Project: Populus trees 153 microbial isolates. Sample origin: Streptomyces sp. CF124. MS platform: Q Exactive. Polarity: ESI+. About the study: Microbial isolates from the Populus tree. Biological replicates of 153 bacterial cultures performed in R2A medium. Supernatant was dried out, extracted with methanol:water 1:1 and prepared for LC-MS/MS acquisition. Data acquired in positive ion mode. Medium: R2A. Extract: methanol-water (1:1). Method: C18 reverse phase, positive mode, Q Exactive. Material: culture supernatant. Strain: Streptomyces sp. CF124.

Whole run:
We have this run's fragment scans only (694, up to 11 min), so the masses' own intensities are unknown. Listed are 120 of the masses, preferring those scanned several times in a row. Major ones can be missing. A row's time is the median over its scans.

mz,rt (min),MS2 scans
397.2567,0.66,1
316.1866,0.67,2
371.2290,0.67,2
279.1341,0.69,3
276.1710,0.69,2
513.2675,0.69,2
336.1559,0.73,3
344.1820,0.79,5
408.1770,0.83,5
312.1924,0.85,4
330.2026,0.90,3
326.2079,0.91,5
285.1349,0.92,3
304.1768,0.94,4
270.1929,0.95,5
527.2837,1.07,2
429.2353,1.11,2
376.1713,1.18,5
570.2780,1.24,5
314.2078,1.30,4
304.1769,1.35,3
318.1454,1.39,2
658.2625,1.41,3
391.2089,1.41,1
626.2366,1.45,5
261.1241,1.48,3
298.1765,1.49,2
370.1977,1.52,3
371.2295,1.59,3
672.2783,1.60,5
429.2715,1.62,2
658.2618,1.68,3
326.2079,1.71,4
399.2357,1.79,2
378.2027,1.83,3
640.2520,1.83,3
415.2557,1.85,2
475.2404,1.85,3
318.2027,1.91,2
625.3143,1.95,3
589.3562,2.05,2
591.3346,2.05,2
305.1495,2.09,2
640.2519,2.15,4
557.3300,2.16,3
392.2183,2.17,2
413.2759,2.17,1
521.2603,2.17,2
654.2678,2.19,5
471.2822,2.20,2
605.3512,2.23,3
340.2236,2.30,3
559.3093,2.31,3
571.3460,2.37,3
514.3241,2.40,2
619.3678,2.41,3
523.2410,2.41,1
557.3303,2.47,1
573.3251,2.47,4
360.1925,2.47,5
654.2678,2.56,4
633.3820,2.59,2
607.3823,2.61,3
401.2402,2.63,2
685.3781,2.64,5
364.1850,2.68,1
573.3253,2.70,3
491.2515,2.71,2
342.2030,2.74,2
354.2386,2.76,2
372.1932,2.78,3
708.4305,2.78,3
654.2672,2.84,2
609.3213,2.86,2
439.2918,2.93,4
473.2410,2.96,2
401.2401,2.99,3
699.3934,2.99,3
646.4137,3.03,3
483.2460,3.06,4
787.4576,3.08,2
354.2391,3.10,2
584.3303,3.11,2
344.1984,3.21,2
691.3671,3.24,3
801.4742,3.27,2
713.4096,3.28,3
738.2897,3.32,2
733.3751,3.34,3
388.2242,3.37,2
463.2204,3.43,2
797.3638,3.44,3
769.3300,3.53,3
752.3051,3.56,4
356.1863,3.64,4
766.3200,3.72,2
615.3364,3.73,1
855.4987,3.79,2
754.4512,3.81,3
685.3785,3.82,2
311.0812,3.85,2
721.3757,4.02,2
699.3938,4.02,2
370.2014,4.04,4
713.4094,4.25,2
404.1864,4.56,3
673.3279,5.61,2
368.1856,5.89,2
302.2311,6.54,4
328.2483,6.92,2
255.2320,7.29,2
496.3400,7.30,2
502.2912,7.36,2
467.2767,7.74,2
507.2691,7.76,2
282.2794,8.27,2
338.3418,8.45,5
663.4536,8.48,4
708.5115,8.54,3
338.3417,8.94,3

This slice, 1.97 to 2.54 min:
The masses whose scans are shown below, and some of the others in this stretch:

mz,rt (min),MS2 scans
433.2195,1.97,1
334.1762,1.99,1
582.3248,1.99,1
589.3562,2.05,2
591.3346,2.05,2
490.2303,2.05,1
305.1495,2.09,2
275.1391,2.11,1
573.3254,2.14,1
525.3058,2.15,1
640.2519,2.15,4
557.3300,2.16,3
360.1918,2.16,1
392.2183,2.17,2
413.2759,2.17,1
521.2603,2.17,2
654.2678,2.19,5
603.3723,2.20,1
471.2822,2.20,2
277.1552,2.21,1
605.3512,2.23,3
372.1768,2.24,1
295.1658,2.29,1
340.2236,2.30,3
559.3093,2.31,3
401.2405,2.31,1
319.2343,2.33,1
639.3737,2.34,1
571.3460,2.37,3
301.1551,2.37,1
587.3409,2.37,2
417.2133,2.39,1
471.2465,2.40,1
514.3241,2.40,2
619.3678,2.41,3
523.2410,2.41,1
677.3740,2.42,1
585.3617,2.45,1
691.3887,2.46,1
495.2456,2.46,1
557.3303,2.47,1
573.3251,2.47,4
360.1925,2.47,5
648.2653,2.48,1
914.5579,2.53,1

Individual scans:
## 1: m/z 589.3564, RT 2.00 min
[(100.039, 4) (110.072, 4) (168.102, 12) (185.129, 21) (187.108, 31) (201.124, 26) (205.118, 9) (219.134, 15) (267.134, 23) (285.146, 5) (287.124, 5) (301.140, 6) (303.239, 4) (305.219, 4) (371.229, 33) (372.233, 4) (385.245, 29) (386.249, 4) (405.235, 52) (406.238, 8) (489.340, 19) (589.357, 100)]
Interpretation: C26H49N6O9+; most likely C26H48N6O9 as [M+H]+. No structure assigned. Likely class: Fatty Acyls.
Annotated peaks:
  100.039 C4H6NO2+
  110.072 C5H8N3+
  168.102 C9H14NO2+
  185.129 C9H17N2O2+
  187.108 C8H15N2O3+
  205.118 C8H17N2O4+
  219.134 C9H19N2O4+
  267.134 C13H19N2O4+
  287.124 C12H19N2O6+
  301.140 C13H21N2O6+
  303.239 C14H31N4O3+
  305.219 C13H29N4O4+
  405.235 C17H33N4O7+ (C9H16N2O2 lost)
  489.340 C22H45N6O6+ (C4H4O3 lost)
  589.357 precursor

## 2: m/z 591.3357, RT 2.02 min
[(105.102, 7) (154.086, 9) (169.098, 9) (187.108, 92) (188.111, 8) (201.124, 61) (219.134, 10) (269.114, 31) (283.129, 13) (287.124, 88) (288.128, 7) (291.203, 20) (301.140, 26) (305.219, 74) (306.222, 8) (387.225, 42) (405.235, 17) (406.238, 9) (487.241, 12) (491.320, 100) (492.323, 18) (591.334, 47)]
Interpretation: C25H47N6O10+; most likely C25H46N6O10 as [M+H]+. No structure assigned. Likely class: Fatty Acyls.
Ranked candidates for C25H46N6O10 [M+H]+:
  NCCCCN(O)C(=O)CCC(O)=NCCCCCN(O)C(=O)CCC(O)=NCCCCN(O)C(=O)CCC(=O)O (in silico): 0.17
  something else: 0.83
Annotated peaks:
  105.102 C4H13N2O+
  154.086 C8H12NO2+
  169.098 C8H13N2O2+
  187.108 C8H15N2O3+
  219.134 C9H19N2O4+
  269.114 C12H17N2O5+
  283.129 C13H19N2O5+
  287.124 C12H19N2O6+
  291.203 C12H27N4O4+
  301.140 C13H21N2O6+
  305.219 C13H29N4O4+
  387.225 C17H31N4O6+
  405.235 C17H33N4O7+ (C8H14N2O3 lost)
  487.241 C21H35N4O9+ (C4H12N2O lost)
  491.320 C21H43N6O7+ (C4H4O3 lost)
  591.334 precursor

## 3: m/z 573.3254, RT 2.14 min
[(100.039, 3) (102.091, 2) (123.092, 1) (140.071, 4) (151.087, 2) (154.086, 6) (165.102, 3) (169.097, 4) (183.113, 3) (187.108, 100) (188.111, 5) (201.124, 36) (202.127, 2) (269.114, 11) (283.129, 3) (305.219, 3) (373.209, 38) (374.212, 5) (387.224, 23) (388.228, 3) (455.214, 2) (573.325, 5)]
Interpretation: [M+H]+ of 1,11,21-trihydroxy-1,6,11,16,21,26-hexazacyclohentriacontane-2,5,12,15,22,25-hexone (C25H44N6O9); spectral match. O=C1CCC(=O)N(O)CCCCCNC(=O)CCC(=O)N(O)CCCCNC(=O)CCC(=O)N(O)CCCCN1. Class: Phenylpropanoids and polyketides / Macrolactams.
Annotated peaks:
  100.039 C4H6NO2+
  102.091 C5H12NO+
  123.092 C7H11N2+
  140.071 C7H10NO2+
  151.087 C8H11N2O+
  154.086 C8H12NO2+
  165.102 C9H13N2O+
  169.097 C8H13N2O2+
  183.113 C9H15N2O2+
  187.108 C8H15N2O3+
  269.114 C12H17N2O5+
  283.129 C13H19N2O5+
  305.219 C13H29N4O4+
  373.209 C16H29N4O6+
  387.224 C17H31N4O6+ (C8H14N2O3 lost)
  573.325 precursor

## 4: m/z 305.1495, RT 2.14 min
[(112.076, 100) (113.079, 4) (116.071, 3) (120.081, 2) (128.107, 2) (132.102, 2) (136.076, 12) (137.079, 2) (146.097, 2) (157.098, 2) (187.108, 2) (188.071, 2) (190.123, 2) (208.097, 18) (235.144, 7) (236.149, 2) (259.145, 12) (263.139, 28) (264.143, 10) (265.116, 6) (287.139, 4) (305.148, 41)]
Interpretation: C16H21N2O4+; most likely C16H20N2O4 as [M+H]+. No structure assigned.
Ranked candidates for C16H20N2O4 [M+H]+:
  CC(=O)N1CCCC1C(=O)NC(Cc1ccccc1)C(=O)O: 0.22
  something else: 0.78
Annotated peaks:
  112.076 C6H10NO+ (C10H11NO3 lost)
  136.076 C8H10NO+ (C8H11NO3 lost)
  208.097 C11H14NO3+ (C5H7NO lost)
  235.144 C13H19N2O2+ (C3H2O2 lost)
  259.145 C15H19N2O2+ (CH2O2 lost)
  263.139 C14H19N2O3+ (C2H2O lost)
  287.139 C16H19N2O3+ (H2O lost)
  305.148 precursor

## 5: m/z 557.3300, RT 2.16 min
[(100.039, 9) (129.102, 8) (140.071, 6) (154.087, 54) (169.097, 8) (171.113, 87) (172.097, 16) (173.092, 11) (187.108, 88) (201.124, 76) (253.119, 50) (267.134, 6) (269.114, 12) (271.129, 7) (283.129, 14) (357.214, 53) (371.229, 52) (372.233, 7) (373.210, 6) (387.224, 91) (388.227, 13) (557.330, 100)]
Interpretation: C25H45N6O8+; most likely C25H44N6O8 as [M+H]+. No structure assigned. Likely class: Macrolactams.
Annotated peaks:
  100.039 C4H6NO2+
  129.102 C6H13N2O+
  140.071 C7H10NO2+
  154.087 C8H12NO2+
  169.097 C8H13N2O2+
  171.113 C8H15N2O2+
  172.097 C8H14NO3+
  173.092 C7H13N2O3+
  187.108 C8H15N2O3+
  253.119 C12H17N2O4+
  267.134 C13H19N2O4+
  269.114 C12H17N2O5+
  271.129 C12H19N2O5+
  283.129 C13H19N2O5+
  357.214 C16H29N4O5+
  371.229 C17H31N4O5+ (C8H14N2O3 lost)
  387.224 C17H31N4O6+ (C8H14N2O2 lost)
  557.330 precursor

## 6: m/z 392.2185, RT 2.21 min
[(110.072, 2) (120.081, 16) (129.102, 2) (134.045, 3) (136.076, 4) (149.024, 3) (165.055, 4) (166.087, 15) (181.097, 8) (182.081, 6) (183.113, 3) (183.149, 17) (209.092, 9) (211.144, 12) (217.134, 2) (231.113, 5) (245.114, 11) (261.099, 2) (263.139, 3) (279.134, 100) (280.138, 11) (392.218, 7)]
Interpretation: [M+H]+ of C20H29N3O5; a weak lead is Ile-Pro-Tyr, CCC(C)C(N)C(=O)N1CCCC1C(=O)NC(Cc1ccc(O)cc1)C(=O)O or something close to it. Likely class: Carboxylic acids and derivatives.
Ranked candidates for C20H29N3O5 [M+H]+:
  Ile-Pro-Tyr, CCC(C)C(N)C(=O)N1CCCC1C(=O)NC(Cc1ccc(O)cc1)C(=O)O: 0.16
  Leu-Pro-Tyr, CC(C)CC(N)C(=O)N1CCCC1C(=O)NC(Cc1ccc(O)cc1)C(=O)O: 0.11
  something else: 0.73
Annotated peaks:
  120.081 C8H10N+
  165.055 C9H9O3+
  166.087 C9H12NO2+
  181.097 C9H13N2O2+
  182.081 C9H12NO3+
  183.149 C10H19N2O+
  209.092 C10H13N2O3+ (C10H17NO2 lost)
  211.144 C11H19N2O2+ (C9H11NO3 lost)
  231.113 C13H15N2O2+ (C7H15NO3 lost)
  245.114 C10H17N2O5+ (C10H13N lost)
  279.134 C14H19N2O4+ (C6H11NO lost)
  392.218 precursor

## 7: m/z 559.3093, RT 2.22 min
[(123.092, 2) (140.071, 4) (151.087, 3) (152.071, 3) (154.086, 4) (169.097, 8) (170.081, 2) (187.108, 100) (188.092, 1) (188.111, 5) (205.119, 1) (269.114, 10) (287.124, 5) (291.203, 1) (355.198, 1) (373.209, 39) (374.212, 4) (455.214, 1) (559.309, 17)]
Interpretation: Formula C24H42N6O9, ion [M+H]+. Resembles Desferrioxamine X2 (O=C1CCC(=O)N(O)CCCCNC(=O)CCC(=O)N(O)CCCCNC(=O)CCC(=O)N(O)CCCCN1) but not peak for peak; possibly an isomer. Belongs to Macrolactams.
Annotated peaks:
  123.092 C7H11N2+
  140.071 C7H10NO2+
  151.087 C8H11N2O+
  152.071 C8H10NO2+
  154.086 C8H12NO2+
  169.097 C8H13N2O2+
  170.081 C8H12NO3+
  187.108 C8H15N2O3+
  205.119 C8H17N2O4+
  269.114 C12H17N2O5+
  287.124 C12H19N2O6+
  291.203 C12H27N4O4+
  373.209 C16H29N4O6+ (C8H14N2O3 lost)
  559.309 precursor

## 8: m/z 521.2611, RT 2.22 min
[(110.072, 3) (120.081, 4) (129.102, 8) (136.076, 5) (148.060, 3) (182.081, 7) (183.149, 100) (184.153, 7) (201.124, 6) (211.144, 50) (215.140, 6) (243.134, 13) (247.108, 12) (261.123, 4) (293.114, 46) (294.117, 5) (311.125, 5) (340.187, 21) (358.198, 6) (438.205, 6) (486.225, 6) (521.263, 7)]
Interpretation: C25H37N4O8+; most likely C25H36N4O8 as [M+H]+. No structure assigned. Likely class: Polypeptides.
Annotated peaks:
  120.081 C8H10N+
  129.102 C6H13N2O+
  136.076 C8H10NO+
  182.081 C9H12NO3+
  183.149 C10H19N2O+
  211.144 C11H19N2O2+
  215.140 C10H19N2O3+
  243.134 C11H19N2O4+
  247.108 C13H15N2O3+
  261.123 C14H17N2O3+
  293.114 C14H17N2O5+
  311.125 C14H19N2O6+
  340.187 C16H26N3O5+ (C9H11NO3 lost)
  358.198 C16H28N3O6+ (C9H9NO2 lost)
  486.225 C25H32N3O7+ (H2O + NH3 lost)
  521.263 precursor

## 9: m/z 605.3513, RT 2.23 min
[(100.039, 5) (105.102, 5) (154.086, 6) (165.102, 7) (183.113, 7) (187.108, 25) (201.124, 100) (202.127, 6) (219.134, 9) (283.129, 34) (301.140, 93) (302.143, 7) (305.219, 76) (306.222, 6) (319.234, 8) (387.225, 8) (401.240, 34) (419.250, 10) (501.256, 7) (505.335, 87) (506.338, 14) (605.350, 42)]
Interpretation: [M+H]+ of C26H48N6O10; a weak lead is NCCCCN(O)C(=O)CCC(=O)NCCCCCN(O)C(=O)CCC(=O)NCCCCCN(O)C(=O)CCC(=O)O or something close to it. Likely class: Fatty Acyls.
Ranked candidates for C26H48N6O10 [M+H]+:
  NCCCCN(O)C(=O)CCC(=O)NCCCCCN(O)C(=O)CCC(=O)NCCCCCN(O)C(=O)CCC(=O)O: 0.28
  NCCCCCN(O)C(=O)CCC(=O)NCCCCCN(O)C(=O)CCC(=O)NCCCCN(O)C(=O)CCC(=O)O: 0.24
  NCCCCCN(O)C(=O)CCC(=O)NCCCCN(O)C(=O)CCC(=O)NCCCCCN(O)C(=O)CCC(=O)O: 0.06
  something else: 0.42
Annotated peaks:
  100.039 C4H6NO2+
  105.102 C4H13N2O+
  154.086 C8H12NO2+
  165.102 C9H13N2O+
  183.113 C9H15N2O2+
  187.108 C8H15N2O3+
  219.134 C9H19N2O4+
  283.129 C13H19N2O5+
  301.140 C13H21N2O6+
  305.219 C13H29N4O4+
  319.234 C14H31N4O4+
  387.225 C17H31N4O6+
  419.250 C18H35N4O7+ (C8H14N2O3 lost)
  501.256 C22H37N4O9+ (C4H12N2O lost)
  505.335 C22H45N6O7+ (C4H4O3 lost)
  605.350 precursor

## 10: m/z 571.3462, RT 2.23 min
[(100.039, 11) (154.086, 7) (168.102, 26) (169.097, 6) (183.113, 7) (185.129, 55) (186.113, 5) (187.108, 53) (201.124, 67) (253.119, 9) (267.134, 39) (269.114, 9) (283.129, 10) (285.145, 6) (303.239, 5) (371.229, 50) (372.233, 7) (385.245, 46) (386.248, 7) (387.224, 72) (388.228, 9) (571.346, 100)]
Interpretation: C26H47N6O8+; most likely C26H46N6O8 as [M+H]+. No structure assigned. Likely class: Macrolactams.
Annotated peaks:
  100.039 C4H6NO2+
  154.086 C8H12NO2+
  168.102 C9H14NO2+
  169.097 C8H13N2O2+
  183.113 C9H15N2O2+
  185.129 C9H17N2O2+
  186.113 C9H16NO3+
  187.108 C8H15N2O3+
  253.119 C12H17N2O4+
  267.134 C13H19N2O4+
  269.114 C12H17N2O5+
  283.129 C13H19N2O5+
  285.145 C13H21N2O5+
  303.239 C14H31N4O3+
  371.229 C17H31N4O5+
  385.245 C18H33N4O5+ (C8H14N2O3 lost)
  387.224 C17H31N4O6+ (C9H16N2O2 lost)
  571.346 precursor

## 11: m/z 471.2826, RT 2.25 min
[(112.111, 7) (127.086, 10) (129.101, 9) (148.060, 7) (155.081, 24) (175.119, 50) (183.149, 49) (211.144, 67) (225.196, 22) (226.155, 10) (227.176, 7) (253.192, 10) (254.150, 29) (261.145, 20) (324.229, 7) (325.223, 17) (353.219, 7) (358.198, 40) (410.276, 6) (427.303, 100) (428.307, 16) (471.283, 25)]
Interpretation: C22H39N4O7+; most likely C22H38N4O7 as [M+H]+. No structure assigned. A better scan would help confirm this.
Annotated peaks:
  112.111 C7H14N+
  175.119 C6H15N4O2+
  183.149 C10H19N2O+
  211.144 C11H19N2O2+
  225.196 C13H25N2O+
  226.155 C11H20N3O2+
  227.176 C12H23N2O2+
  253.192 C14H25N2O2+
  254.150 C12H20N3O3+
  261.145 C11H21N2O5+
  324.229 C17H30N3O3+ (C5H9NO4 lost)
  325.223 C16H29N4O3+ (C6H10O4 lost)
  353.219 C17H29N4O4+ (C5H10O3 lost)
  358.198 C16H28N3O6+ (C6H11NO lost)
  471.283 precursor

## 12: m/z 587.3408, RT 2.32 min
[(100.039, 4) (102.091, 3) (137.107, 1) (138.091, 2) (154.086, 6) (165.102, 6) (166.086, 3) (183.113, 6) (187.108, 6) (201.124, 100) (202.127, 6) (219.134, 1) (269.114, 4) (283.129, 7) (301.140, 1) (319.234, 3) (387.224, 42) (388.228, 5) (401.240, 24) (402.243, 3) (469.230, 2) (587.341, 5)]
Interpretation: Level 3: C26H46N6O9 | [M+H]+ | desmethylenylnocardamine or isomer | O=C1CCC(=O)N(O)CCCCCNC(=O)CCC(=O)N(O)CCCCNC(=O)CCC(=O)N(O)CCCCCN1. Compound class: Macrolactams.
Annotated peaks:
  100.039 C4H6NO2+
  102.091 C5H12NO+
  138.091 C8H12NO+
  154.086 C8H12NO2+
  165.102 C9H13N2O+
  166.086 C9H12NO2+
  183.113 C9H15N2O2+
  187.108 C8H15N2O3+
  219.134 C9H19N2O4+
  269.114 C12H17N2O5+
  283.129 C13H19N2O5+
  301.140 C13H21N2O6+
  387.224 C17H31N4O6+
  401.240 C18H33N4O6+ (C8H14N2O3 lost)
  587.341 precursor

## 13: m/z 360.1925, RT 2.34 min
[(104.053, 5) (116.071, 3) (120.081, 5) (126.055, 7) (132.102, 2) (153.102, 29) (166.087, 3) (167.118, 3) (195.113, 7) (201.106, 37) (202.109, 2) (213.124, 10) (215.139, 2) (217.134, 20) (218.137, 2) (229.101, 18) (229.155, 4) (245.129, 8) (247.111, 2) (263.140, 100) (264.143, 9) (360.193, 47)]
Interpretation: Ion formula C19H26N3O4+; adduct and structure open. May be an in-source fragment.
Annotated peaks:
  120.081 C8H10N+
  126.055 C6H8NO2+
  153.102 C8H13N2O+
  195.113 C10H15N2O2+ (C9H11NO2 lost)
  213.124 C10H17N2O3+ (C9H9NO lost)
  217.134 C13H17N2O+ (C6H9NO3 lost)
  229.101 C18H13+
  245.129 C14H17N2O2+ (C5H9NO2 lost)
  263.140 C14H19N2O3+ (C5H7NO lost)
  360.193 precursor

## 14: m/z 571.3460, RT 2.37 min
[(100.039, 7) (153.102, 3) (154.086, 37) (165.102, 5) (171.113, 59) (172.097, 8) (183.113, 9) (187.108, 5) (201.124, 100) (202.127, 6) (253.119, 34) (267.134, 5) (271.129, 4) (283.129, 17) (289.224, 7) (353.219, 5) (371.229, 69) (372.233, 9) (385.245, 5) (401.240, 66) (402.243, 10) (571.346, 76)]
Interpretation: C26H47N6O8+; most likely C26H46N6O8 as [M+H]+. No structure assigned. Likely class: Macrolactams.
Annotated peaks:
  100.039 C4H6NO2+
  154.086 C8H12NO2+
  165.102 C9H13N2O+
  171.113 C8H15N2O2+
  172.097 C8H14NO3+
  183.113 C9H15N2O2+
  187.108 C8H15N2O3+
  253.119 C12H17N2O4+
  267.134 C13H19N2O4+
  283.129 C13H19N2O5+
  289.224 C13H29N4O3+
  353.219 C17H29N4O4+
  371.229 C17H31N4O5+
  385.245 C18H33N4O5+ (C8H14N2O3 lost)
  401.240 C18H33N4O6+ (C8H14N2O2 lost)
  571.346 precursor

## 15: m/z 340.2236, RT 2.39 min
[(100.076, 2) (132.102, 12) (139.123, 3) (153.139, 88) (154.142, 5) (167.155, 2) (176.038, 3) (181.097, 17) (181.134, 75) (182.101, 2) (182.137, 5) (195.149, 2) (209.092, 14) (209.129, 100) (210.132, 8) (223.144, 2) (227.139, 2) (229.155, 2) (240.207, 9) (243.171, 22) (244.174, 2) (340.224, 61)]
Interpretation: C17H30N3O4+; most likely C17H29N3O4 as [M+H]+. No structure assigned.
Annotated peaks:
  132.102 C6H14NO2+
  153.139 C9H17N2+ (C8H13NO4 lost)
  181.097 C9H13N2O2+ (C8H17NO2 lost)
  181.134 C10H17N2O+ (C7H13NO3 lost)
  209.092 C10H13N2O3+ (C7H17NO lost)
  209.129 C11H17N2O2+ (C6H13NO2 lost)
  240.207 C13H26N3O+ (C4H4O3 lost)
  243.171 C12H23N2O3+ (C5H7NO lost)
  340.224 precursor

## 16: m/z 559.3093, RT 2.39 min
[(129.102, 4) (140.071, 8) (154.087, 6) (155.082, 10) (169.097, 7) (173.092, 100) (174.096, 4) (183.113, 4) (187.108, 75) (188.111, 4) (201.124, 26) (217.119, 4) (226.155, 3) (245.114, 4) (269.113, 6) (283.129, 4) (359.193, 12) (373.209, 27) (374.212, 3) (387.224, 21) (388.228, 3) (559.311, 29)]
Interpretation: C24H43N6O9+; most likely C24H42N6O9 as [M+H]+. No structure assigned. Likely class: Macrolactams.
Ranked candidates for C24H42N6O9 [M+H]+:
  Desferrioxamine X2, O=C1CCC(=O)N(O)CCCCNC(=O)CCC(=O)N(O)CCCCNC(=O)CCC(=O)N(O)CCCCN1: 0.10
  something else: 0.90
Annotated peaks:
  129.102 C6H13N2O+
  140.071 C7H10NO2+
  154.087 C8H12NO2+
  155.082 C7H11N2O2+
  169.097 C8H13N2O2+
  173.092 C7H13N2O3+
  187.108 C8H15N2O3+
  245.114 C10H17N2O5+
  269.113 C12H17N2O5+
  283.129 C13H19N2O5+
  359.193 C15H27N4O6+
  373.209 C16H29N4O6+ (C8H14N2O3 lost)
  387.224 C17H31N4O6+ (C7H12N2O3 lost)
  559.311 precursor

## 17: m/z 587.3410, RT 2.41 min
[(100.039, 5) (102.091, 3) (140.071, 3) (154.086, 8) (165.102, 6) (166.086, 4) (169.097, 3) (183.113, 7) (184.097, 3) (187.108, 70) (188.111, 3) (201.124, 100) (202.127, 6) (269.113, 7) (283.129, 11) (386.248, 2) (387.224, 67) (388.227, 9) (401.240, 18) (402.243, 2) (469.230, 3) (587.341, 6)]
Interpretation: Neutral formula C26H46N6O9 ([M+H]+); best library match desmethylenylnocardamine, SMILES O=C1CCC(=O)N(O)CCCCCNC(=O)CCC(=O)N(O)CCCCNC(=O)CCC(=O)N(O)CCCCCN1. Belongs to Phenylpropanoids and polyketides > Macrolactams.
Annotated peaks:
  100.039 C4H6NO2+
  102.091 C5H12NO+
  140.071 C7H10NO2+
  154.086 C8H12NO2+
  165.102 C9H13N2O+
  166.086 C9H12NO2+
  169.097 C8H13N2O2+
  183.113 C9H15N2O2+
  184.097 C9H14NO3+
  187.108 C8H15N2O3+
  269.113 C12H17N2O5+
  283.129 C13H19N2O5+
  387.224 C17H31N4O6+
  401.240 C18H33N4O6+ (C8H14N2O3 lost)
  587.341 precursor

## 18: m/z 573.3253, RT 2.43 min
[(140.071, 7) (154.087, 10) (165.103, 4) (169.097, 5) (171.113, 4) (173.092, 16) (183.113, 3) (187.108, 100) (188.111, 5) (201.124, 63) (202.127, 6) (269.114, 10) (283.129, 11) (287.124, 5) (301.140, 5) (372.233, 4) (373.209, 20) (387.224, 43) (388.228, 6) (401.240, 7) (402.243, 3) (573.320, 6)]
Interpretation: [M+H]+ of C25H44N6O9. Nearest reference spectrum 1,11,21-trihydroxy-1,6,11,16,21,26-hexazacyclohentriacontane-2,5,12,15,22,25-hexone, O=C1CCC(=O)N(O)CCCCCNC(=O)CCC(=O)N(O)CCCCNC(=O)CCC(=O)N(O)CCCCN1; the fit is partial, so an isomer is as likely. Belongs to Phenylpropanoids and polyketides / Macrolactams.
Annotated peaks:
  140.071 C7H10NO2+
  154.087 C8H12NO2+
  165.103 C9H13N2O+
  169.097 C8H13N2O2+
  183.113 C9H15N2O2+
  187.108 C8H15N2O3+
  269.114 C12H17N2O5+
  283.129 C13H19N2O5+
  287.124 C12H19N2O6+
  301.140 C13H21N2O6+
  373.209 C16H29N4O6+
  387.224 C17H31N4O6+ (C8H14N2O3 lost)
  573.320 precursor

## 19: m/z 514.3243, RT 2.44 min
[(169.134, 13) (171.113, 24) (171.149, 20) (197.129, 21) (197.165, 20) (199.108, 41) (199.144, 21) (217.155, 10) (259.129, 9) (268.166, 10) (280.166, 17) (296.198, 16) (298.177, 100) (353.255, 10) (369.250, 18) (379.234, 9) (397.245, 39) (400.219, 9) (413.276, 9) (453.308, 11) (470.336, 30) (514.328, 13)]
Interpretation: C24H44N5O7+; most likely C24H43N5O7 as [M+H]+. No structure assigned. Likely class: Polypeptides.
Ranked candidates for C24H43N5O7 [M+H]+:
  CC(C)C(NC(=O)C(NC(=O)C(NC(=O)C1CCCN1C(=O)C(N)C(C)O)C(C)C)C(C)C)C(=O)O (in silico): 0.11
  something else: 0.89
Annotated peaks:
  169.134 C9H17N2O+
  171.113 C8H15N2O2+
  171.149 C9H19N2O+
  197.129 C10H17N2O2+
  197.165 C11H21N2O+
  199.108 C9H15N2O3+
  199.144 C10H19N2O2+
  217.155 C10H21N2O3+
  259.129 C11H19N2O5+
  268.166 C13H22N3O3+
  280.166 C14H22N3O3+
  296.198 C15H26N3O3+
  298.177 C14H24N3O4+
  353.255 C18H33N4O3+ (C6H11NO4 lost)
  369.250 C18H33N4O4+ (C6H11NO3 lost)
  379.234 C19H31N4O4+ (C5H13NO3 lost)
  397.245 C19H33N4O5+ (C5H11NO2 lost)
  400.219 C17H30N5O6+ (C7H14O lost)
  413.276 C20H37N4O5+ (C4H7NO2 lost)
  453.308 C23H41N4O5+ (CH3NO2 lost)
  470.336 C23H44N5O5+ (CO2 lost)
  514.328 precursor

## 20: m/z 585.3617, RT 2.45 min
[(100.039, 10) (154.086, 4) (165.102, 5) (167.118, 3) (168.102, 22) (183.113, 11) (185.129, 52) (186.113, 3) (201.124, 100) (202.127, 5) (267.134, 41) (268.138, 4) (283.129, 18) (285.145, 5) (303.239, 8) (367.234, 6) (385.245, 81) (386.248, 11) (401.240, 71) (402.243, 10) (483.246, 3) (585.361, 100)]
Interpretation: [M+H]+ of C27H48N6O8. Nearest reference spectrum dehydroxynocardamine, O=C1CCC(=O)NCCCCCN(O)C(=O)CCC(=O)NCCCCCN(O)C(=O)CCC(=O)NCCCCCN1; the fit is partial, so an isomer is as likely. Compound class: Phenylpropanoids and polyketides / Macrolactams.
Annotated peaks:
  100.039 C4H6NO2+
  154.086 C8H12NO2+
  165.102 C9H13N2O+
  167.118 C9H15N2O+
  168.102 C9H14NO2+
  183.113 C9H15N2O2+
  185.129 C9H17N2O2+
  186.113 C9H16NO3+
  267.134 C13H19N2O4+
  283.129 C13H19N2O5+
  285.145 C13H21N2O5+
  303.239 C14H31N4O3+
  385.245 C18H33N4O5+
  401.240 C18H33N4O6+ (C9H16N2O2 lost)
  585.361 precursor

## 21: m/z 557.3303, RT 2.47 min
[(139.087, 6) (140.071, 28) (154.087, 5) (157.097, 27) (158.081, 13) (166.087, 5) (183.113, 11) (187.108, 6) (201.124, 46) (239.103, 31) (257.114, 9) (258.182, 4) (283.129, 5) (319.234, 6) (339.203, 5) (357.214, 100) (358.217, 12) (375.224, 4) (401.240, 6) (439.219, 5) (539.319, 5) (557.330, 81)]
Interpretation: C25H45N6O8+; most likely C25H44N6O8 as [M+H]+. No structure assigned. Likely class: Macrolactams.
Annotated peaks:
  139.087 C7H11N2O+
  140.071 C7H10NO2+
  154.087 C8H12NO2+
  157.097 C7H13N2O2+
  158.081 C7H12NO3+
  166.087 C9H12NO2+
  183.113 C9H15N2O2+
  187.108 C8H15N2O3+
  239.103 C11H15N2O4+
  257.114 C11H17N2O5+
  258.182 C12H24N3O3+
  283.129 C13H19N2O5+
  319.234 C14H31N4O4+
  339.203 C16H27N4O4+
  357.214 C16H29N4O5+
  375.224 C16H31N4O6+ (C9H14N2O2 lost)
  401.240 C18H33N4O6+ (C7H12N2O2 lost)
  439.219 C20H31N4O7+ (C5H14N2O lost)
  539.319 C25H43N6O7+ (H2O lost)
  557.330 precursor

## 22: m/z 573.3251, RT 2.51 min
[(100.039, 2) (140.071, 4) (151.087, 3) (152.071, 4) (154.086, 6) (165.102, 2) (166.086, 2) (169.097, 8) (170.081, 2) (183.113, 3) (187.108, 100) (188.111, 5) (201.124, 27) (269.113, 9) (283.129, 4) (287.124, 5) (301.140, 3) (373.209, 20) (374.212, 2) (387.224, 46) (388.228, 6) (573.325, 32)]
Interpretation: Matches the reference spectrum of 1,11,21-trihydroxy-1,6,11,16,21,26-hexazacyclohentriacontane-2,5,12,15,22,25-hexone. Formula C25H44N6O9, ion [M+H]+, structure C1(=O)CCC(=O)N(O)CCCCNC(=O)CCC(=O)N(O)CCCCNC(=O)CCC(=O)N(O)CCCCCN1. Compound class: Macrolactams.
Annotated peaks:
  100.039 C4H6NO2+
  140.071 C7H10NO2+
  151.087 C8H11N2O+
  152.071 C8H10NO2+
  154.086 C8H12NO2+
  165.102 C9H13N2O+
  166.086 C9H12NO2+
  169.097 C8H13N2O2+
  170.081 C8H12NO3+
  183.113 C9H15N2O2+
  187.108 C8H15N2O3+
  269.113 C12H17N2O5+
  283.129 C13H19N2O5+
  287.124 C12H19N2O6+
  301.140 C13H21N2O6+
  373.209 C16H29N4O6+
  387.224 C17H31N4O6+ (C8H14N2O3 lost)
  573.325 precursor

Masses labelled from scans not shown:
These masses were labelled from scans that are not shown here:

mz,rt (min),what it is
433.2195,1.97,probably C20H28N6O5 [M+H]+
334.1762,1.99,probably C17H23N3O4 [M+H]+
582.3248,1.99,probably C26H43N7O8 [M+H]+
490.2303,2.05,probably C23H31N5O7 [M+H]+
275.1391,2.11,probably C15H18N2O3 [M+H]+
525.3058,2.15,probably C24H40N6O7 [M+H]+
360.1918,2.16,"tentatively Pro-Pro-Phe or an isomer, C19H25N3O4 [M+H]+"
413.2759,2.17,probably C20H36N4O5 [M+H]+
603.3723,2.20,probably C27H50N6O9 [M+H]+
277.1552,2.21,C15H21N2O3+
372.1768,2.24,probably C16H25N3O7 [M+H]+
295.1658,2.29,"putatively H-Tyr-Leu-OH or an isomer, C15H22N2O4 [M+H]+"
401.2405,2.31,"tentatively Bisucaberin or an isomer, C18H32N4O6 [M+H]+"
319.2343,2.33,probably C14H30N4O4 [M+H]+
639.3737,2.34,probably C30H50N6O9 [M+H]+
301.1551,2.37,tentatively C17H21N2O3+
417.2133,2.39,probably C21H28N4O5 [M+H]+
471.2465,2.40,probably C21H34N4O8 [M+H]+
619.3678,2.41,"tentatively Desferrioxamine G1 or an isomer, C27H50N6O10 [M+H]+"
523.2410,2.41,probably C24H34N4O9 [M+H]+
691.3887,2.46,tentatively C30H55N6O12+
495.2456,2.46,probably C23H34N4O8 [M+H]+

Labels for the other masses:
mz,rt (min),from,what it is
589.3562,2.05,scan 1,probably C26H48N6O9 [M+H]+
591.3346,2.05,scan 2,probably C25H46N6O10 [M+H]+
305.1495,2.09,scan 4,probably C16H20N2O4 [M+H]+
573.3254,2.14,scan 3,"putatively 1,11,21-trihydroxy-1,6,11,16,21,26-hexazacyclohentriacontane-2,5,12,15,22,25-hexone, C25H44N6O9 [M+H]+"
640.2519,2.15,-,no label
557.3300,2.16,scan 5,probably C25H44N6O8 [M+H]+
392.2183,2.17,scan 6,"tentatively Ile-Pro-Tyr or an isomer, C20H29N3O5 [M+H]+"
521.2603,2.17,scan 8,probably C25H36N4O8 [M+H]+
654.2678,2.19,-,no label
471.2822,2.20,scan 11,probably C22H38N4O7 [M+H]+
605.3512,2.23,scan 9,"tentatively NCCCCN(O)C(=O)CCC(=O)NCCCCCN(O)C(=O)CCC(=O)NCCCCCN(O)C(=O)CCC(=O)O or an isomer, C26H48N6O10 [M+H]+"
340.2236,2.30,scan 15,probably C17H29N3O4 [M+H]+
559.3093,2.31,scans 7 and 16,"tentatively Desferrioxamine X2 or an isomer, C24H42N6O9 [M+H]+"
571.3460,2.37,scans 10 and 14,probably C26H46N6O8 [M+H]+
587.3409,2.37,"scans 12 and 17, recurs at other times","putatively desmethylenylnocardamine, C26H46N6O9 [M+H]+ (perhaps background, or a peak's tail)"
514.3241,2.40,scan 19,probably C24H43N5O7 [M+H]+
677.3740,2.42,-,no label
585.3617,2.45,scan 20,"tentatively dehydroxynocardamine or an isomer, C27H48N6O8 [M+H]+"
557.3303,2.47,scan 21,probably C25H44N6O8 [M+H]+
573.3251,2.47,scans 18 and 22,"putatively 1,11,21-trihydroxy-1,6,11,16,21,26-hexazacyclohentriacontane-2,5,12,15,22,25-hexone, C25H44N6O9 [M+H]+"
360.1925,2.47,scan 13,probably C19H26N3O4+
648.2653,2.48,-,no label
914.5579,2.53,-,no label